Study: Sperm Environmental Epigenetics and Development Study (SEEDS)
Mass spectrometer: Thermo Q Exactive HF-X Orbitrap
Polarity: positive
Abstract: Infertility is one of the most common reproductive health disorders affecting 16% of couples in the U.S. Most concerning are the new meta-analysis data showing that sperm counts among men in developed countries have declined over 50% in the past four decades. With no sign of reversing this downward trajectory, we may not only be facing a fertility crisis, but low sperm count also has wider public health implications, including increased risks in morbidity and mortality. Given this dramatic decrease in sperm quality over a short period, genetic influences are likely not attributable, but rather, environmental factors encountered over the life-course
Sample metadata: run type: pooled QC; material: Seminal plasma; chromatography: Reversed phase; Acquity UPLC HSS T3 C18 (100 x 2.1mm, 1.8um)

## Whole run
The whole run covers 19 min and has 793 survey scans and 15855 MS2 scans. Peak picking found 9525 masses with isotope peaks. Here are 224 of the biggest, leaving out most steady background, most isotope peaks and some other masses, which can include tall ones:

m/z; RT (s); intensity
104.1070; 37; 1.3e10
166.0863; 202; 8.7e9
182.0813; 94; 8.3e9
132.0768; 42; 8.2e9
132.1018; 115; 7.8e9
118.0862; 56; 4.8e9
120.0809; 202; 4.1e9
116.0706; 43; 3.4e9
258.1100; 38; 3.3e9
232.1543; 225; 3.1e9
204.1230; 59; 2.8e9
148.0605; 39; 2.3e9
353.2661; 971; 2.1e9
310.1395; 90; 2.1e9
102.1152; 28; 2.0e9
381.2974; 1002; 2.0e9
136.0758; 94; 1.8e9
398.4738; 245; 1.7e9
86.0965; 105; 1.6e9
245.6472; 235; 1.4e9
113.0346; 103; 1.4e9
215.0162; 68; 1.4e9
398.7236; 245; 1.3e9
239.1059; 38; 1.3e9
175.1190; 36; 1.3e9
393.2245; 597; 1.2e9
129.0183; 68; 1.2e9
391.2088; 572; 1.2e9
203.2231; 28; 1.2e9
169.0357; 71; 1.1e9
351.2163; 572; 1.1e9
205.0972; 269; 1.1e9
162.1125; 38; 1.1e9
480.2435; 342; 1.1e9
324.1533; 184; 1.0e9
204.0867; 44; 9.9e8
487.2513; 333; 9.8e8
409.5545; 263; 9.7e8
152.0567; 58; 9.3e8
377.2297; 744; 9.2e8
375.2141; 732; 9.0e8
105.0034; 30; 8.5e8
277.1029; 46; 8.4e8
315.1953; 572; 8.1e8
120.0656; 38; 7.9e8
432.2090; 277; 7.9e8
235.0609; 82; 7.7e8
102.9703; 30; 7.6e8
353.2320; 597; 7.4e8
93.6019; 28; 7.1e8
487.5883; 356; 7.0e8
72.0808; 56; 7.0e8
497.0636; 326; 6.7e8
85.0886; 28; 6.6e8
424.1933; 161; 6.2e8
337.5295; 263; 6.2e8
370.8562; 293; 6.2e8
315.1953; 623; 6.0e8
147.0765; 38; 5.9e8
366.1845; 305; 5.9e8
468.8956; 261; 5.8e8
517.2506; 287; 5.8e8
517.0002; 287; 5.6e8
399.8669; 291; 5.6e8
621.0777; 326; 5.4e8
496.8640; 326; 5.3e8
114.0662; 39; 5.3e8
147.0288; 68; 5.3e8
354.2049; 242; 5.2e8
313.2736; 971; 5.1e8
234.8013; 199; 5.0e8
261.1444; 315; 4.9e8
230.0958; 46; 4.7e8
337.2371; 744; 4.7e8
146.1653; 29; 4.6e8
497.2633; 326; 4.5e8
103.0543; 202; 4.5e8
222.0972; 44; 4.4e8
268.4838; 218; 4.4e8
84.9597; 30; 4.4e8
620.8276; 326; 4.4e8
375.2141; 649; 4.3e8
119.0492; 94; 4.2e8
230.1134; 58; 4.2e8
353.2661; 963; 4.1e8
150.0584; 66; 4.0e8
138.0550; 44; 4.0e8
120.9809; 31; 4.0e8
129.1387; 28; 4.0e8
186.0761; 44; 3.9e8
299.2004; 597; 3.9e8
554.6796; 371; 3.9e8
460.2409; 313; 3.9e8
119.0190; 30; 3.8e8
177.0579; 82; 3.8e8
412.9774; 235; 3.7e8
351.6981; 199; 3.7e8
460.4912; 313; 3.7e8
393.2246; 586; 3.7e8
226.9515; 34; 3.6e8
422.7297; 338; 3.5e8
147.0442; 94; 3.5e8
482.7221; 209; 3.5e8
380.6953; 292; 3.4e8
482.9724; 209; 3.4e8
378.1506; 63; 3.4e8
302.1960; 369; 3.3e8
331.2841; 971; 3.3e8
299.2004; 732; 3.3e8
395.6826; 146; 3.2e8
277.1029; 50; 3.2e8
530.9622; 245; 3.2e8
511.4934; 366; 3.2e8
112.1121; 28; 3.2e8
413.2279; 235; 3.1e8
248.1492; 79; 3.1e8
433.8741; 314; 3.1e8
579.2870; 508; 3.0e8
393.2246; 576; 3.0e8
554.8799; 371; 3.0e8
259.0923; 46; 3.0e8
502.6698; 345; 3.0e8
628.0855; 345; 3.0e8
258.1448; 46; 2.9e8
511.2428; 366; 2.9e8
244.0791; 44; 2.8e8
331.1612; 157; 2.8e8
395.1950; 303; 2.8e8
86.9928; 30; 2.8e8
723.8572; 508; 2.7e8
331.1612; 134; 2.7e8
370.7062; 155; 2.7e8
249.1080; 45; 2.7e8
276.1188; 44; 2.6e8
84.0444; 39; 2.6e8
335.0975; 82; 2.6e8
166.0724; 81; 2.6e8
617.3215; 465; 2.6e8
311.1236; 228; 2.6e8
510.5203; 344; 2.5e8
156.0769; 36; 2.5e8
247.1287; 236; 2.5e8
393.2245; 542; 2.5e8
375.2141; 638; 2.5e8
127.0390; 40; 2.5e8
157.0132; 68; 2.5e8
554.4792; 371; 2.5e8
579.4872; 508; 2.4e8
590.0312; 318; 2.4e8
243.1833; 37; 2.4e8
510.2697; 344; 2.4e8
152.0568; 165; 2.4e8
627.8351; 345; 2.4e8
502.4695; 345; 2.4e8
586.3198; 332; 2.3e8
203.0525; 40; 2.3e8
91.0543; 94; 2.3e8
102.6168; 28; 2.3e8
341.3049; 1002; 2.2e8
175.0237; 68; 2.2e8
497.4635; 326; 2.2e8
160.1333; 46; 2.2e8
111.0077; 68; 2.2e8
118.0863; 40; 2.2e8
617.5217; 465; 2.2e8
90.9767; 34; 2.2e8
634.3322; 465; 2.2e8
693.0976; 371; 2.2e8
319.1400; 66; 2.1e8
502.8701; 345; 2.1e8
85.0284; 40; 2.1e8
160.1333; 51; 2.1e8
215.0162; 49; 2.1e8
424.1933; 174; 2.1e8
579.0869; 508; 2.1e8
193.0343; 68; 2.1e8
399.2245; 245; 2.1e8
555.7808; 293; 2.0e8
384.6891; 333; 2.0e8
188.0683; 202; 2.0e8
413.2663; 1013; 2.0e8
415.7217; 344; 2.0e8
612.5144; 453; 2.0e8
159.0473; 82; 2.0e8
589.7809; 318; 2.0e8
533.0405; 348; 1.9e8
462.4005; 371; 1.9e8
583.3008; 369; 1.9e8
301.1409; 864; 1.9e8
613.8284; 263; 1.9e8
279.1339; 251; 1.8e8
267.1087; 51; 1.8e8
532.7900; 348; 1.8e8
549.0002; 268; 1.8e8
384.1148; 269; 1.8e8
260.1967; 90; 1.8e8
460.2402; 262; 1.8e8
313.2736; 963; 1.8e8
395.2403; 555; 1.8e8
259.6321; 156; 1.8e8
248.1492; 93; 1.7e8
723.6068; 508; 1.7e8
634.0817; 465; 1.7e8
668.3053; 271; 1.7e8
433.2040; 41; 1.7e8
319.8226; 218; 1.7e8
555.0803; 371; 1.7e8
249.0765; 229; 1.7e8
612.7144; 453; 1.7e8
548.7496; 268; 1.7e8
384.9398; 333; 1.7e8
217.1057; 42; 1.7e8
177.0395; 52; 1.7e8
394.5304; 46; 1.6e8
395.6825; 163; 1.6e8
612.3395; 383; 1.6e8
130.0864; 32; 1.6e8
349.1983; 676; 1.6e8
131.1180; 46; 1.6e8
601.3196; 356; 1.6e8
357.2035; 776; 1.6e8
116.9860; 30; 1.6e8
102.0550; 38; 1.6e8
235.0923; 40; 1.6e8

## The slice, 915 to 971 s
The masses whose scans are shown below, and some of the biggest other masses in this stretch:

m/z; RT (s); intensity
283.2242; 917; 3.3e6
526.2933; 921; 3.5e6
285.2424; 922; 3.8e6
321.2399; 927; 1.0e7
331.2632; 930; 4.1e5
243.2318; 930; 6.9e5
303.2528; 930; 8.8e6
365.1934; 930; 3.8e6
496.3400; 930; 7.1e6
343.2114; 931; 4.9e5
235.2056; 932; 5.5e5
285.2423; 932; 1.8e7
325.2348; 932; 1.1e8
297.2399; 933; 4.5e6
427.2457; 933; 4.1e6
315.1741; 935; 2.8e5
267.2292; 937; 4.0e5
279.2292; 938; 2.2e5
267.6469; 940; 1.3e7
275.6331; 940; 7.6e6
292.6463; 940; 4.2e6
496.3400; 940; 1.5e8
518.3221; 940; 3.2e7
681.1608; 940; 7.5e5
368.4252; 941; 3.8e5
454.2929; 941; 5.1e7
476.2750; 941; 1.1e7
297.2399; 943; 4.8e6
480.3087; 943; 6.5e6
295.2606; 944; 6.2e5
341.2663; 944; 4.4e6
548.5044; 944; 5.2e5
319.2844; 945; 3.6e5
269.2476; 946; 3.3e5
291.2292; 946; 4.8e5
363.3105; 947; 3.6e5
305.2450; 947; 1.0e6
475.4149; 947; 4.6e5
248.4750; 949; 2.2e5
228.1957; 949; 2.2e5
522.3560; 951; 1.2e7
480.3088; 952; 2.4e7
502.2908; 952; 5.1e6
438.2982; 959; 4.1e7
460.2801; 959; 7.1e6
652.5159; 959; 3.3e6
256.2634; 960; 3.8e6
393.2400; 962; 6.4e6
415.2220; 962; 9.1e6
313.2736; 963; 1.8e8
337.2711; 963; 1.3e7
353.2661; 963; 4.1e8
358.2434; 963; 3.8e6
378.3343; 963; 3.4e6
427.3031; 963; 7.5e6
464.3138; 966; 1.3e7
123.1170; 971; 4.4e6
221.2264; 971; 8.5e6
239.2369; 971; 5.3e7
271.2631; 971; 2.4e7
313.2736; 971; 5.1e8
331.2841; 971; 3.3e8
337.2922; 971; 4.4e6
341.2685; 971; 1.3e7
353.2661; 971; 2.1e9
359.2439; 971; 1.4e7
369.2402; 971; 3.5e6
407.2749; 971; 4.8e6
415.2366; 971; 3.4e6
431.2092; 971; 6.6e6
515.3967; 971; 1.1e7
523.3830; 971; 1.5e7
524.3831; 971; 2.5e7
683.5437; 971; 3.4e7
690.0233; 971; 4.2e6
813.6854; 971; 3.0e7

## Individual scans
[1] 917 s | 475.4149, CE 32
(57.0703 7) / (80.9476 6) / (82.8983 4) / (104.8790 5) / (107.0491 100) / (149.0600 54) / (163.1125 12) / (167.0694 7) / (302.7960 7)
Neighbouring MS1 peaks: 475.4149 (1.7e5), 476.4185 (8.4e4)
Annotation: [M+H]+ of C31H54O3; probably octadecyl 3-(3-tert-butyl-4-hydroxyphenyl)propanoate, CCCCCCCCCCCCCCCCCCOC(=O)CCc1ccc(O)c(C(C)(C)C)c1 or a near isomer. (p = 0.70). Class: Fatty Acyls.
Peak assignments: 163.1125: C11H15O+ | 149.0600: C9H9O2+ | 107.0491: C7H7O+ | 57.0703: C4H9+

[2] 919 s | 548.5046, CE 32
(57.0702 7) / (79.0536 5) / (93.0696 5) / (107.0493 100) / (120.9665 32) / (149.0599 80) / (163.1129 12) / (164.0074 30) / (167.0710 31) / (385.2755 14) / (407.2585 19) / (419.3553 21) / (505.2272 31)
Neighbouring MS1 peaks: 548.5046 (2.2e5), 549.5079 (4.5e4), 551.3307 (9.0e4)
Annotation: [M+NH4]+ of C35H62O3; probably Irganox 1076, CCCCCCCCCCCCCCCCCCOC(=O)CCc1cc(C(C)(C)C)c(O)c(C(C)(C)C)c1 or a near isomer. (p = 0.78). Class: Fatty Acyls. A better scan would help confirm this.
Peak assignments: 167.0710: C9H11O3+ | 149.0599: C9H9O2+ | 107.0493: C7H7O+ | 93.0696: C7H9+ | 79.0536: C6H7+ | 57.0702: C4H9+

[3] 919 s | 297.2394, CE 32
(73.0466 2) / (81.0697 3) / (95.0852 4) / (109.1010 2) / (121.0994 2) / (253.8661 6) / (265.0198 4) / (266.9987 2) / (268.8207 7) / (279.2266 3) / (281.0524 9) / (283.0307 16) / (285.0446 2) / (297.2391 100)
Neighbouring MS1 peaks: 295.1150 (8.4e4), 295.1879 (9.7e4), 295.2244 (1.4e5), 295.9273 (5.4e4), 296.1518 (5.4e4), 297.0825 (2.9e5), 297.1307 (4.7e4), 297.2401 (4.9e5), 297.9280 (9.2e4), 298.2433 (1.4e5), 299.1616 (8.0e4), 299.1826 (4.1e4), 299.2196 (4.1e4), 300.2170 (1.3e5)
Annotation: Likely siloxane background ion. A better scan would help confirm this. (p = 0.93)

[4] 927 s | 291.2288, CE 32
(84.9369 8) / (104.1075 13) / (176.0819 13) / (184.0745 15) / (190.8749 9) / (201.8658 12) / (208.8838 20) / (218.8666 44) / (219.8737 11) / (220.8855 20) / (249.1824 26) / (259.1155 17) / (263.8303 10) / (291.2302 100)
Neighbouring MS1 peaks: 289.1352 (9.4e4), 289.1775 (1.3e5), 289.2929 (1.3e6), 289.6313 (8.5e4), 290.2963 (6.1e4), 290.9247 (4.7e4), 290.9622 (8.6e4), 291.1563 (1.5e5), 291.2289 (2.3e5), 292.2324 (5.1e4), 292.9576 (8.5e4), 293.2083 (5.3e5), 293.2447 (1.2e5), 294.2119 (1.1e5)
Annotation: Losses from the precursor: C3H6 to 249.1824. Fragments with one fitting formula: 104.1075 C5H14NO+. No confident formula. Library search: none. The spectrum may be mixed.

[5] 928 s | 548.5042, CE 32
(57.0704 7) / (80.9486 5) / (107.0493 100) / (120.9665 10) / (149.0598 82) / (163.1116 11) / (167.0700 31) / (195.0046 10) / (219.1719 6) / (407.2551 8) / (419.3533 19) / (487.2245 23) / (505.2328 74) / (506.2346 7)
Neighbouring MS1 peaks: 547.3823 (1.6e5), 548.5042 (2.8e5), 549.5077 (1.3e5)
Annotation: [M+NH4]+ of C35H62O3; probably Irganox 1076, CCCCCCCCCCCCCCCCCCOC(=O)CCc1cc(C(C)(C)C)c(O)c(C(C)(C)C)c1 or a near isomer. (p = 0.77). Class: Fatty Acyls.
Peak assignments: 419.3533: C27H47O3+ (C8H19N lost) | 167.0700: C9H11O3+ | 163.1116: C11H15O+ | 149.0598: C9H9O2+ | 107.0493: C7H7O+ | 57.0704: C4H9+

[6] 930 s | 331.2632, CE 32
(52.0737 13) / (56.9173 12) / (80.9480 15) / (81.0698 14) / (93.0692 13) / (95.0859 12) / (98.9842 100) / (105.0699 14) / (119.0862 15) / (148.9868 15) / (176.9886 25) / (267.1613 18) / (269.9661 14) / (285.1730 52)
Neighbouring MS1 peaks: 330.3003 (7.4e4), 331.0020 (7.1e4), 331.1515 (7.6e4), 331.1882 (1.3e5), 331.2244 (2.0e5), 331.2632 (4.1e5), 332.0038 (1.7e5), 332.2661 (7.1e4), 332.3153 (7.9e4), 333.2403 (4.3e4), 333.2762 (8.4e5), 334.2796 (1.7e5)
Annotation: Ion formula C22H35O2+; adduct and structure open. A better scan would help confirm this. The spectrum may be mixed.

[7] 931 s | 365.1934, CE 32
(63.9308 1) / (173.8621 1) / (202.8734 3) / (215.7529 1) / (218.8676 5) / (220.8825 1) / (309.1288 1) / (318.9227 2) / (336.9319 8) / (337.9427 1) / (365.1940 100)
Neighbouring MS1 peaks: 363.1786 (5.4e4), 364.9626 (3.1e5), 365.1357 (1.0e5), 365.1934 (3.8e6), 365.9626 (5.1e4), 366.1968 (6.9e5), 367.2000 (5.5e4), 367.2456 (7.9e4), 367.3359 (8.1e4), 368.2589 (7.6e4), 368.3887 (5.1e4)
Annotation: Ion formula C18H30NaO6+; adduct and structure open. This ion alone may not settle the call.

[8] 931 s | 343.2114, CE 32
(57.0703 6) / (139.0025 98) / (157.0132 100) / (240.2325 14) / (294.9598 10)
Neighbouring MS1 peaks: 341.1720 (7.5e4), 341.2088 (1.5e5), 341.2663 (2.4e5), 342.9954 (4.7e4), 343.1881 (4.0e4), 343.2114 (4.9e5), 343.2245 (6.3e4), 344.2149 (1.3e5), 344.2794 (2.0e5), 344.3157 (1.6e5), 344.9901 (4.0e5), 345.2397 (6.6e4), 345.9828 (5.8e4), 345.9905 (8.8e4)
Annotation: Fragments with one fitting formula: 157.0132 C6H5O5+, 57.0703 C4H9+. No confident formula. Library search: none.

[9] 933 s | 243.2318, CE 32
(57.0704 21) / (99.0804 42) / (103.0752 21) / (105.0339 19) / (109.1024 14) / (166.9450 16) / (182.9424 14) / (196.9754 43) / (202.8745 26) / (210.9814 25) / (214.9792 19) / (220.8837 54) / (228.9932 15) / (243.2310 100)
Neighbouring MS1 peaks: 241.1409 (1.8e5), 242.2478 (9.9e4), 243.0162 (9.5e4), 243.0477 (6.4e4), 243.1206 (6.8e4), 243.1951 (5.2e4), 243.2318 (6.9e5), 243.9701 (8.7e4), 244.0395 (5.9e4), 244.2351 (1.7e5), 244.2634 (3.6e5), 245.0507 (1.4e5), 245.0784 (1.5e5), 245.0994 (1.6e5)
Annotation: Ion formula probably C15H31O2+.

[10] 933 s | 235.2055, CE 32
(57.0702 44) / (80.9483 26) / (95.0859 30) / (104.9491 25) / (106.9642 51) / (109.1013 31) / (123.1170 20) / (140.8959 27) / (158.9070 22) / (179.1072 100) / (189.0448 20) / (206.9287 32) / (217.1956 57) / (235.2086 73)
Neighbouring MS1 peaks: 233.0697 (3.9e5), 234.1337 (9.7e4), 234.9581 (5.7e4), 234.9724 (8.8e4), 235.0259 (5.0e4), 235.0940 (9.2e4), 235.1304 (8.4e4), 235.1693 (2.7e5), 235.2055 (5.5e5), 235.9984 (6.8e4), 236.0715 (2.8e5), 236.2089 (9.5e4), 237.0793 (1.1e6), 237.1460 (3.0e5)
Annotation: Ion C16H27O+, likely [M+H]+ of C16H26O; structure open. The spectrum may be mixed.

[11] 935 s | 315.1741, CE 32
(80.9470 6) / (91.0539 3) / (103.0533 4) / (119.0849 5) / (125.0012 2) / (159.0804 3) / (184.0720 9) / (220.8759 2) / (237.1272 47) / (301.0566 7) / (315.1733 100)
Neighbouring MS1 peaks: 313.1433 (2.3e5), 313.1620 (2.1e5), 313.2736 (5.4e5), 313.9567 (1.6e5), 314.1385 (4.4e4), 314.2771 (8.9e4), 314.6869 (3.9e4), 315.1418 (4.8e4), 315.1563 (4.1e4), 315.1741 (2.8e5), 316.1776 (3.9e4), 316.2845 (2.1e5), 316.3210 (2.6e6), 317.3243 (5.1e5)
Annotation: Losses from the precursor: C6H6 to 237.1272. Ranked ion formulas (unconfirmed): C23H23O+ 0.60; C15H27N2O3S+ 0.16. If C23H23O+: assigned ions: 237.1272 C17H17O+, 159.0804 C11H11O+, 119.0849 C9H11+, 91.0539 C7H7+. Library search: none.

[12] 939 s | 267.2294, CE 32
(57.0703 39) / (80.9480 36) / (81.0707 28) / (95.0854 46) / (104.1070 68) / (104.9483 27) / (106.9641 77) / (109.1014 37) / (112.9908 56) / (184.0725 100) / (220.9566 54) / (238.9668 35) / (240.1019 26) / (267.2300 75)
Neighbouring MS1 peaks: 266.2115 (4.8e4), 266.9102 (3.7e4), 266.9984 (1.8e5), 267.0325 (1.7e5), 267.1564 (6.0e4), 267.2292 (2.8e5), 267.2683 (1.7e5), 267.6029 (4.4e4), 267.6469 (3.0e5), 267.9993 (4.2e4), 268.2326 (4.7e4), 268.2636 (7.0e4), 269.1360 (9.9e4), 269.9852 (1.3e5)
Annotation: Fragments with one fitting formula: 104.1070 C5H14NO+, 57.0703 C4H9+. No confident formula. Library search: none. The spectrum may be mixed.

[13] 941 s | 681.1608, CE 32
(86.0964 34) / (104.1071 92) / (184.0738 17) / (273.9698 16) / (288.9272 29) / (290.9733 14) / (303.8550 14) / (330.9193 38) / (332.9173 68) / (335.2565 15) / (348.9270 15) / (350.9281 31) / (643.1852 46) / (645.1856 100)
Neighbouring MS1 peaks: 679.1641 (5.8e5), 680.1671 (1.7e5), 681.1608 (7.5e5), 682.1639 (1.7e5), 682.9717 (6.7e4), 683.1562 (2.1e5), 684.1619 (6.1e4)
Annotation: Losses from the precursor: HCl to 645.1856. Fragments with one fitting formula: 104.1071 C5H14NO+, 86.0964 C5H12N+. No confident formula. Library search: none.

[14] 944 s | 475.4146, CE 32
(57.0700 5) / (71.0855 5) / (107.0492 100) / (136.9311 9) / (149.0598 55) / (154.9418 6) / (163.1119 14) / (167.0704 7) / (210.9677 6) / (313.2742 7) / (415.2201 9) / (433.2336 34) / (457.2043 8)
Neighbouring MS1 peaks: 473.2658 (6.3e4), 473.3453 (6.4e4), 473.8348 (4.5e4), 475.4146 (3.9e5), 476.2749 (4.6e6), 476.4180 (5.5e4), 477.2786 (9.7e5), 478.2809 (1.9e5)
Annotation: Tentatively octadecyl 3-(3-tert-butyl-4-hydroxyphenyl)propanoate, CCCCCCCCCCCCCCCCCCOC(=O)CCc1ccc(O)c(C(C)(C)C)c1 or a related isomer (C31H54O3, [M+H]+). (p = 0.69). Class: Fatty Acyls.
Peak assignments: 313.2742: C19H37O3+ (C12H18 lost) | 167.0704: C9H11O3+ | 163.1119: C11H15O+ | 149.0598: C9H9O2+ | 107.0492: C7H7O+ | 71.0855: C5H11+ | 57.0700: C4H9+

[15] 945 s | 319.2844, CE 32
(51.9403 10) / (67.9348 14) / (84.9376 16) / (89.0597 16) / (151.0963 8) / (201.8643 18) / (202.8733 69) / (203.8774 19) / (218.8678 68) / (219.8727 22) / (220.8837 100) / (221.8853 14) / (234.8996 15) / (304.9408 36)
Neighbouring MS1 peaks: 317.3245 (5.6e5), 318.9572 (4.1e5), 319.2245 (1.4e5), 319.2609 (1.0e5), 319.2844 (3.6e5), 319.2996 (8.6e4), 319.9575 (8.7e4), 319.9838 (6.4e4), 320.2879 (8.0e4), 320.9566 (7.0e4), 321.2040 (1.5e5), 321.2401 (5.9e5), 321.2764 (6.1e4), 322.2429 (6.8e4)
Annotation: Ion formula probably C18H39O4+. This spectrum alone may not be enough to confirm it. Some main peaks are unassigned, so the spectrum may be mixed. The spectrum may be mixed.

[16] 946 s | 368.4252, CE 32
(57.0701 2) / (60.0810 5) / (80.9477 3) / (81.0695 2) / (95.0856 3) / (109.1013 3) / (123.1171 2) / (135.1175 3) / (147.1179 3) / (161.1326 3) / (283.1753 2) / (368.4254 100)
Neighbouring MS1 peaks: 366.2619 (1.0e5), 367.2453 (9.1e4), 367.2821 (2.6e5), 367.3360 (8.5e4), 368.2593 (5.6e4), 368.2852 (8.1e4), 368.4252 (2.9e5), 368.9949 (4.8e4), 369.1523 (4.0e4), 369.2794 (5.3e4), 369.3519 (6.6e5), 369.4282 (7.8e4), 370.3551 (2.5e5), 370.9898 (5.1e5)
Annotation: Ion formula probably C25H54N+.

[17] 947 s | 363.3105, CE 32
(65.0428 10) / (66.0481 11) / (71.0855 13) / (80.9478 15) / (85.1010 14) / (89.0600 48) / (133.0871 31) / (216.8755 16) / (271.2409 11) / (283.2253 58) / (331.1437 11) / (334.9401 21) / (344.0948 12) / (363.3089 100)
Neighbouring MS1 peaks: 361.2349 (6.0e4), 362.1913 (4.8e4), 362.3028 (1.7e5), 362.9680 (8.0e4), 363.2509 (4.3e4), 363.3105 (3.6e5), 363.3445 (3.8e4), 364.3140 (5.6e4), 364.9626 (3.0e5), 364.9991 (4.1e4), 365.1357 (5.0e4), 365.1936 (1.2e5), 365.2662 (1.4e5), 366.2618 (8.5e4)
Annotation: Ion formula C20H43O5+; adduct and structure open. A better scan would help confirm this.

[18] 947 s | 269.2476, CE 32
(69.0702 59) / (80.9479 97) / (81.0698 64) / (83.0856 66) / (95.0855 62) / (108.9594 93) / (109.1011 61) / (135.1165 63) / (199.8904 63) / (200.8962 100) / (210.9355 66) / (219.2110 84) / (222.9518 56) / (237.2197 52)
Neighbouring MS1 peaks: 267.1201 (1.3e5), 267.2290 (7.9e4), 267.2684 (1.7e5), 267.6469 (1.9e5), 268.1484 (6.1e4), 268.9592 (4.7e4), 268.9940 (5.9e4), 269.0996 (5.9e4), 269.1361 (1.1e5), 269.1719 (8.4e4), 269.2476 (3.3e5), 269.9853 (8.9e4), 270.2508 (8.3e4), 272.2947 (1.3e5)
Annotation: Ion formula C17H33O2+; adduct and structure open. The spectrum may be mixed.

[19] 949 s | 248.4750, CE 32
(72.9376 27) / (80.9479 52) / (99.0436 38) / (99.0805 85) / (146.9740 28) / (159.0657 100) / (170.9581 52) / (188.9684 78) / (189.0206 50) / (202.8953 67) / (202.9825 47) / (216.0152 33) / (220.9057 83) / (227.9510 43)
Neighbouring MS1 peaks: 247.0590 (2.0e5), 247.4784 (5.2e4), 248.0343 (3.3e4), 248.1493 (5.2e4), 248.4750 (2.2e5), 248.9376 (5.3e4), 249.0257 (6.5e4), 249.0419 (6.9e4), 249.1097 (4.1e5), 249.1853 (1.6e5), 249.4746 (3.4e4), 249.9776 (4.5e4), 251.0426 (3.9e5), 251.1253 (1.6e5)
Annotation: No confident formula. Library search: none. The spectrum may be mixed.

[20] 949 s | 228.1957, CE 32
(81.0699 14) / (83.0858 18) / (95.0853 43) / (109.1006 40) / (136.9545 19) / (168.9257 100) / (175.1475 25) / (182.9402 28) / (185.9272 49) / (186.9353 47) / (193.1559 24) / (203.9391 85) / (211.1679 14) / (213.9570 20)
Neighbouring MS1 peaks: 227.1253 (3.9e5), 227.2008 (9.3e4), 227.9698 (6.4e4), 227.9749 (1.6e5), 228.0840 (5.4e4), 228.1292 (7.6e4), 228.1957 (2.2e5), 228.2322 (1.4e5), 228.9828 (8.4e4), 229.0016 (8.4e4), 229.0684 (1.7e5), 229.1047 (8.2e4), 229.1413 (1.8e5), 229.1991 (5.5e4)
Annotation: Ion formula probably C13H26NO2+. This spectrum alone may not be enough to confirm it. The spectrum may be mixed.

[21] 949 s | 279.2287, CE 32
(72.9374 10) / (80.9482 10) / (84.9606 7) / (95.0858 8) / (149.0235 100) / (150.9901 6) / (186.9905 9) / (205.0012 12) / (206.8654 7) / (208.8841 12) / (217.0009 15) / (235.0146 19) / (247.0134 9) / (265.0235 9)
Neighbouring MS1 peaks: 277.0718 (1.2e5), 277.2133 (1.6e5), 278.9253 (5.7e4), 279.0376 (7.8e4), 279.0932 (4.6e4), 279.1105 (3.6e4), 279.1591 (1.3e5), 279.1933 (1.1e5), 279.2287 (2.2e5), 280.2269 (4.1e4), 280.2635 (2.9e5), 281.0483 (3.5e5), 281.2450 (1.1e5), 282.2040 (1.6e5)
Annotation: No confident formula. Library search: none. The spectrum may be mixed.

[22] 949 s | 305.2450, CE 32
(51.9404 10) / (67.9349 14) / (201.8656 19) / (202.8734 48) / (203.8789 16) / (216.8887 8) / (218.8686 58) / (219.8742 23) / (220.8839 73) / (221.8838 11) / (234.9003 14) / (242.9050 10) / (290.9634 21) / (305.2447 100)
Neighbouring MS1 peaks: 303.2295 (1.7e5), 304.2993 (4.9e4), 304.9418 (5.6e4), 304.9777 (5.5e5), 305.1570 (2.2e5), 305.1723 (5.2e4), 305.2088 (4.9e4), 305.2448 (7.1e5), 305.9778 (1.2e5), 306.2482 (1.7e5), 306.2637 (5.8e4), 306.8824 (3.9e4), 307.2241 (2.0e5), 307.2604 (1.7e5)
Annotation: Ion formula C18H34NaO2+; adduct and structure open. This ion alone may not settle the call. Some main peaks are unassigned, so the spectrum may be mixed. The spectrum may be mixed.

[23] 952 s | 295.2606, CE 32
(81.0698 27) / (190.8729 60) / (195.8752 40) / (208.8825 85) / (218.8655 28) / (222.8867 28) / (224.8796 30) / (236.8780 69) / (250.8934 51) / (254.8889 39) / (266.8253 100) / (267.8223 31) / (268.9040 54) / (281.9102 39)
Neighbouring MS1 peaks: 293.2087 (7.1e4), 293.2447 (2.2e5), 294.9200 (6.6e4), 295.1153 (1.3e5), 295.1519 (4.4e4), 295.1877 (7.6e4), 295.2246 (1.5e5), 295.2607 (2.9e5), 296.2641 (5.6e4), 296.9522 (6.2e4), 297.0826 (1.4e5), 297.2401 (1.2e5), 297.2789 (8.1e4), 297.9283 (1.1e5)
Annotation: Likely inorganic or metal-containing ion. (p = 0.80) The spectrum may be mixed.

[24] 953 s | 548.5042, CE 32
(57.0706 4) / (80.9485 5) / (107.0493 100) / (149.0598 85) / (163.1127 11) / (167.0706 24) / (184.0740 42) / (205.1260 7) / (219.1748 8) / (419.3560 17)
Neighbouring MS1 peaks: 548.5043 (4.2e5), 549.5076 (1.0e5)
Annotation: Fragments with one fitting formula: 167.0706 C9H11O3+, 107.0493 C7H7O+. No confident formula. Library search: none.

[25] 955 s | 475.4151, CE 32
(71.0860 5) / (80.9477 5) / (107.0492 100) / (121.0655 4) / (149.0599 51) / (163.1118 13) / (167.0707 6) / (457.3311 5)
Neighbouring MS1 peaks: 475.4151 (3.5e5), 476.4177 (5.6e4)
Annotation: [M+H]+ of C31H54O3; probably octadecyl 3-(3-tert-butyl-4-hydroxyphenyl)propanoate, CCCCCCCCCCCCCCCCCCOC(=O)CCc1ccc(O)c(C(C)(C)C)c1 or a near isomer. (p = 0.71). Class: Fatty Acyls.
Peak assignments: 167.0707: C9H11O3+ | 163.1118: C11H15O+ | 149.0599: C9H9O2+ | 121.0655: C8H9O+ | 107.0492: C7H7O+ | 71.0860: C5H11+

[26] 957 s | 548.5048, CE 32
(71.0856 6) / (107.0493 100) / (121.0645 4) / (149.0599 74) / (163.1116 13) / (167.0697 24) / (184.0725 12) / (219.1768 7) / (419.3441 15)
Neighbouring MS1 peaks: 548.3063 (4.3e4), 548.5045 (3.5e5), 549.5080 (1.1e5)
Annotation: [M+NH4]+ of C35H62O3; probably Irganox 1076, CCCCCCCCCCCCCCCCCCOC(=O)CCc1cc(C(C)(C)C)c(O)c(C(C)(C)C)c1 or a near isomer. (p = 0.82). Class: Fatty Acyls.
Peak assignments: 167.0697: C9H11O3+ | 163.1116: C11H15O+ | 149.0599: C9H9O2+ | 121.0645: C8H9O+ | 107.0493: C7H7O+ | 71.0856: C5H11+

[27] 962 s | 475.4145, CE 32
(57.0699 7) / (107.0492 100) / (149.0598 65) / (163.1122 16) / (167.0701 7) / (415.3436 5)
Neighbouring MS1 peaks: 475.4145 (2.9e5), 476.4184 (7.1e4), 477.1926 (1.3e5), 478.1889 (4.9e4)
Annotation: [M+H]+ of C31H54O3; probably octadecyl 3-(3-tert-butyl-4-hydroxyphenyl)propanoate, CCCCCCCCCCCCCCCCCCOC(=O)CCc1ccc(O)c(C(C)(C)C)c1 or a near isomer. (p = 0.71). Class: Fatty Acyls.
Peak assignments: 167.0701: C9H11O3+ | 163.1122: C11H15O+ | 149.0598: C9H9O2+ | 107.0492: C7H7O+ | 57.0699: C4H9+

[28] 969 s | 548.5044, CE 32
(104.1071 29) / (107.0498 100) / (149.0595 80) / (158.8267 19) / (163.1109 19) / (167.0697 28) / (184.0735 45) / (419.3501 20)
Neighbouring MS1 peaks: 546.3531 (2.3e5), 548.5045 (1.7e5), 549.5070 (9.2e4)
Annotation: Fragments with one fitting formula: 107.0498 C7H7O+, 104.1071 C5H14NO+. No confident formula. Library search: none.

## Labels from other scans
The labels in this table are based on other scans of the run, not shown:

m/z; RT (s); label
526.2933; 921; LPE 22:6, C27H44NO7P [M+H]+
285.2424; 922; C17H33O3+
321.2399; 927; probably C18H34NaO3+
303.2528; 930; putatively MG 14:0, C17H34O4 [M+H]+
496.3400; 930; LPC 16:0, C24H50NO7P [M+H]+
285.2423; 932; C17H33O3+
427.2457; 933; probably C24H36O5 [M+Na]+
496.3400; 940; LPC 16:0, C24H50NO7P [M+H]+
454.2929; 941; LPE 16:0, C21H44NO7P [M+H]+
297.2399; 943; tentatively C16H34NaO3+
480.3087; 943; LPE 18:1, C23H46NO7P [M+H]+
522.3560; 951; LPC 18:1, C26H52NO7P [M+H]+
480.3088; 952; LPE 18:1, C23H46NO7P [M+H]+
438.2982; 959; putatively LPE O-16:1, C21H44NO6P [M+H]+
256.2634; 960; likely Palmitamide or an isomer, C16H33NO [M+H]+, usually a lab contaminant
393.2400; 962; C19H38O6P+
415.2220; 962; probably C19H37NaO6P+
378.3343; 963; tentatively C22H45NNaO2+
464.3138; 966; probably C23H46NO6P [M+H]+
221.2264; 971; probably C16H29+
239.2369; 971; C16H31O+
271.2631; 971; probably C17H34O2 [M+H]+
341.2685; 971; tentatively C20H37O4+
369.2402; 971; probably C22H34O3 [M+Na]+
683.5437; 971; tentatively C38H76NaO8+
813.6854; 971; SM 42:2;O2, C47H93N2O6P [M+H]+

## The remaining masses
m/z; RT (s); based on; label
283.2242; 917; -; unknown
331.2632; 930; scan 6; probably C22H35O2+ (the spectrum may be mixed)
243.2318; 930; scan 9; tentatively C15H31O2+
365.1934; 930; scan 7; probably C18H30NaO6+
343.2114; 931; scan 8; unknown
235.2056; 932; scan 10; probably C16H26O [M+H]+ (the spectrum may be mixed)
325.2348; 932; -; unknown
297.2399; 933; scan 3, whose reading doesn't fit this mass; unknown
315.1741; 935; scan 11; unknown
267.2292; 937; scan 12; unknown
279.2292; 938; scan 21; unknown
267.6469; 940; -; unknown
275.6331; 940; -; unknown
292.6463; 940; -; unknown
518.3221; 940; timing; probably [M+Na]+ of the molecule that gives 496.3400 (LPC 16:0)
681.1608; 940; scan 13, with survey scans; probably an isotope peak of 679.1640
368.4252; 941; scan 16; tentatively C25H54N+
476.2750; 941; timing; probably [M+Na]+ of the molecule that gives 454.2929 (LPE 16:0)
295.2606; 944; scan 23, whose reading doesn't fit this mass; unknown
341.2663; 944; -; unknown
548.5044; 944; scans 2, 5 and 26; likely Irganox 1076 or an isomer, C35H62O3 [M+NH4]+, usually a lab contaminant
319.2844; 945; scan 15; tentatively C18H39O4+ (the spectrum may be mixed)
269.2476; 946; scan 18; probably C17H33O2+ (the spectrum may be mixed)
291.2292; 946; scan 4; unknown
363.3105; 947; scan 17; probably C20H43O5+
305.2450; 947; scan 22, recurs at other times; probably C18H34NaO2+ (the spectrum may be mixed) (perhaps background, or a peak's tail)
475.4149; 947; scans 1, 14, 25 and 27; likely octadecyl 3-(3-tert-butyl-4-hydroxyphenyl)propanoate or an isomer, C31H54O3 [M+H]+, usually a lab contaminant
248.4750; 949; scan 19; unknown
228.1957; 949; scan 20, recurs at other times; tentatively C13H26NO2+ (the spectrum may be mixed) (perhaps background, or a peak's tail)
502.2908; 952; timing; probably [M+Na]+ of the molecule that gives 480.3088 (LPE 18:1)
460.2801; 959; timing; probably [M+Na]+ of the molecule that gives 438.2982 (putatively LPE O-16:1)
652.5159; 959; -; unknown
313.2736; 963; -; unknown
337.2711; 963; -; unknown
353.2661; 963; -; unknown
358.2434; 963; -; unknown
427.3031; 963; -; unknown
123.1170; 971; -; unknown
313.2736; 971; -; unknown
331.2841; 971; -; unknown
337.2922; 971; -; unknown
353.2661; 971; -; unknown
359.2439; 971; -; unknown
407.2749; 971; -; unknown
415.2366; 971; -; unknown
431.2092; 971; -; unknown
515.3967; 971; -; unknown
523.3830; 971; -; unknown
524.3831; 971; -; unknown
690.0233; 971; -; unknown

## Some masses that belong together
- At 940 s, 2 masses probably come from one molecule, LPC 16:0 (C24H50NO7P): 496.3400 [M+H]+ and 518.3221 [M+Na]+.
- At 941 s, 2 masses probably come from one molecule, LPE 16:0 (C21H44NO7P): 454.2929 [M+H]+ and 476.2750 [M+Na]+.
- At 952 s, 2 masses probably come from one molecule, LPE 18:1 (C23H46NO7P): 480.3088 [M+H]+ and 502.2908 [M+Na]+.
- At 959 s, 2 masses probably come from one molecule, putatively LPE O-16:1 (C21H44NO6P): 438.2982 [M+H]+ and 460.2801 [M+Na]+.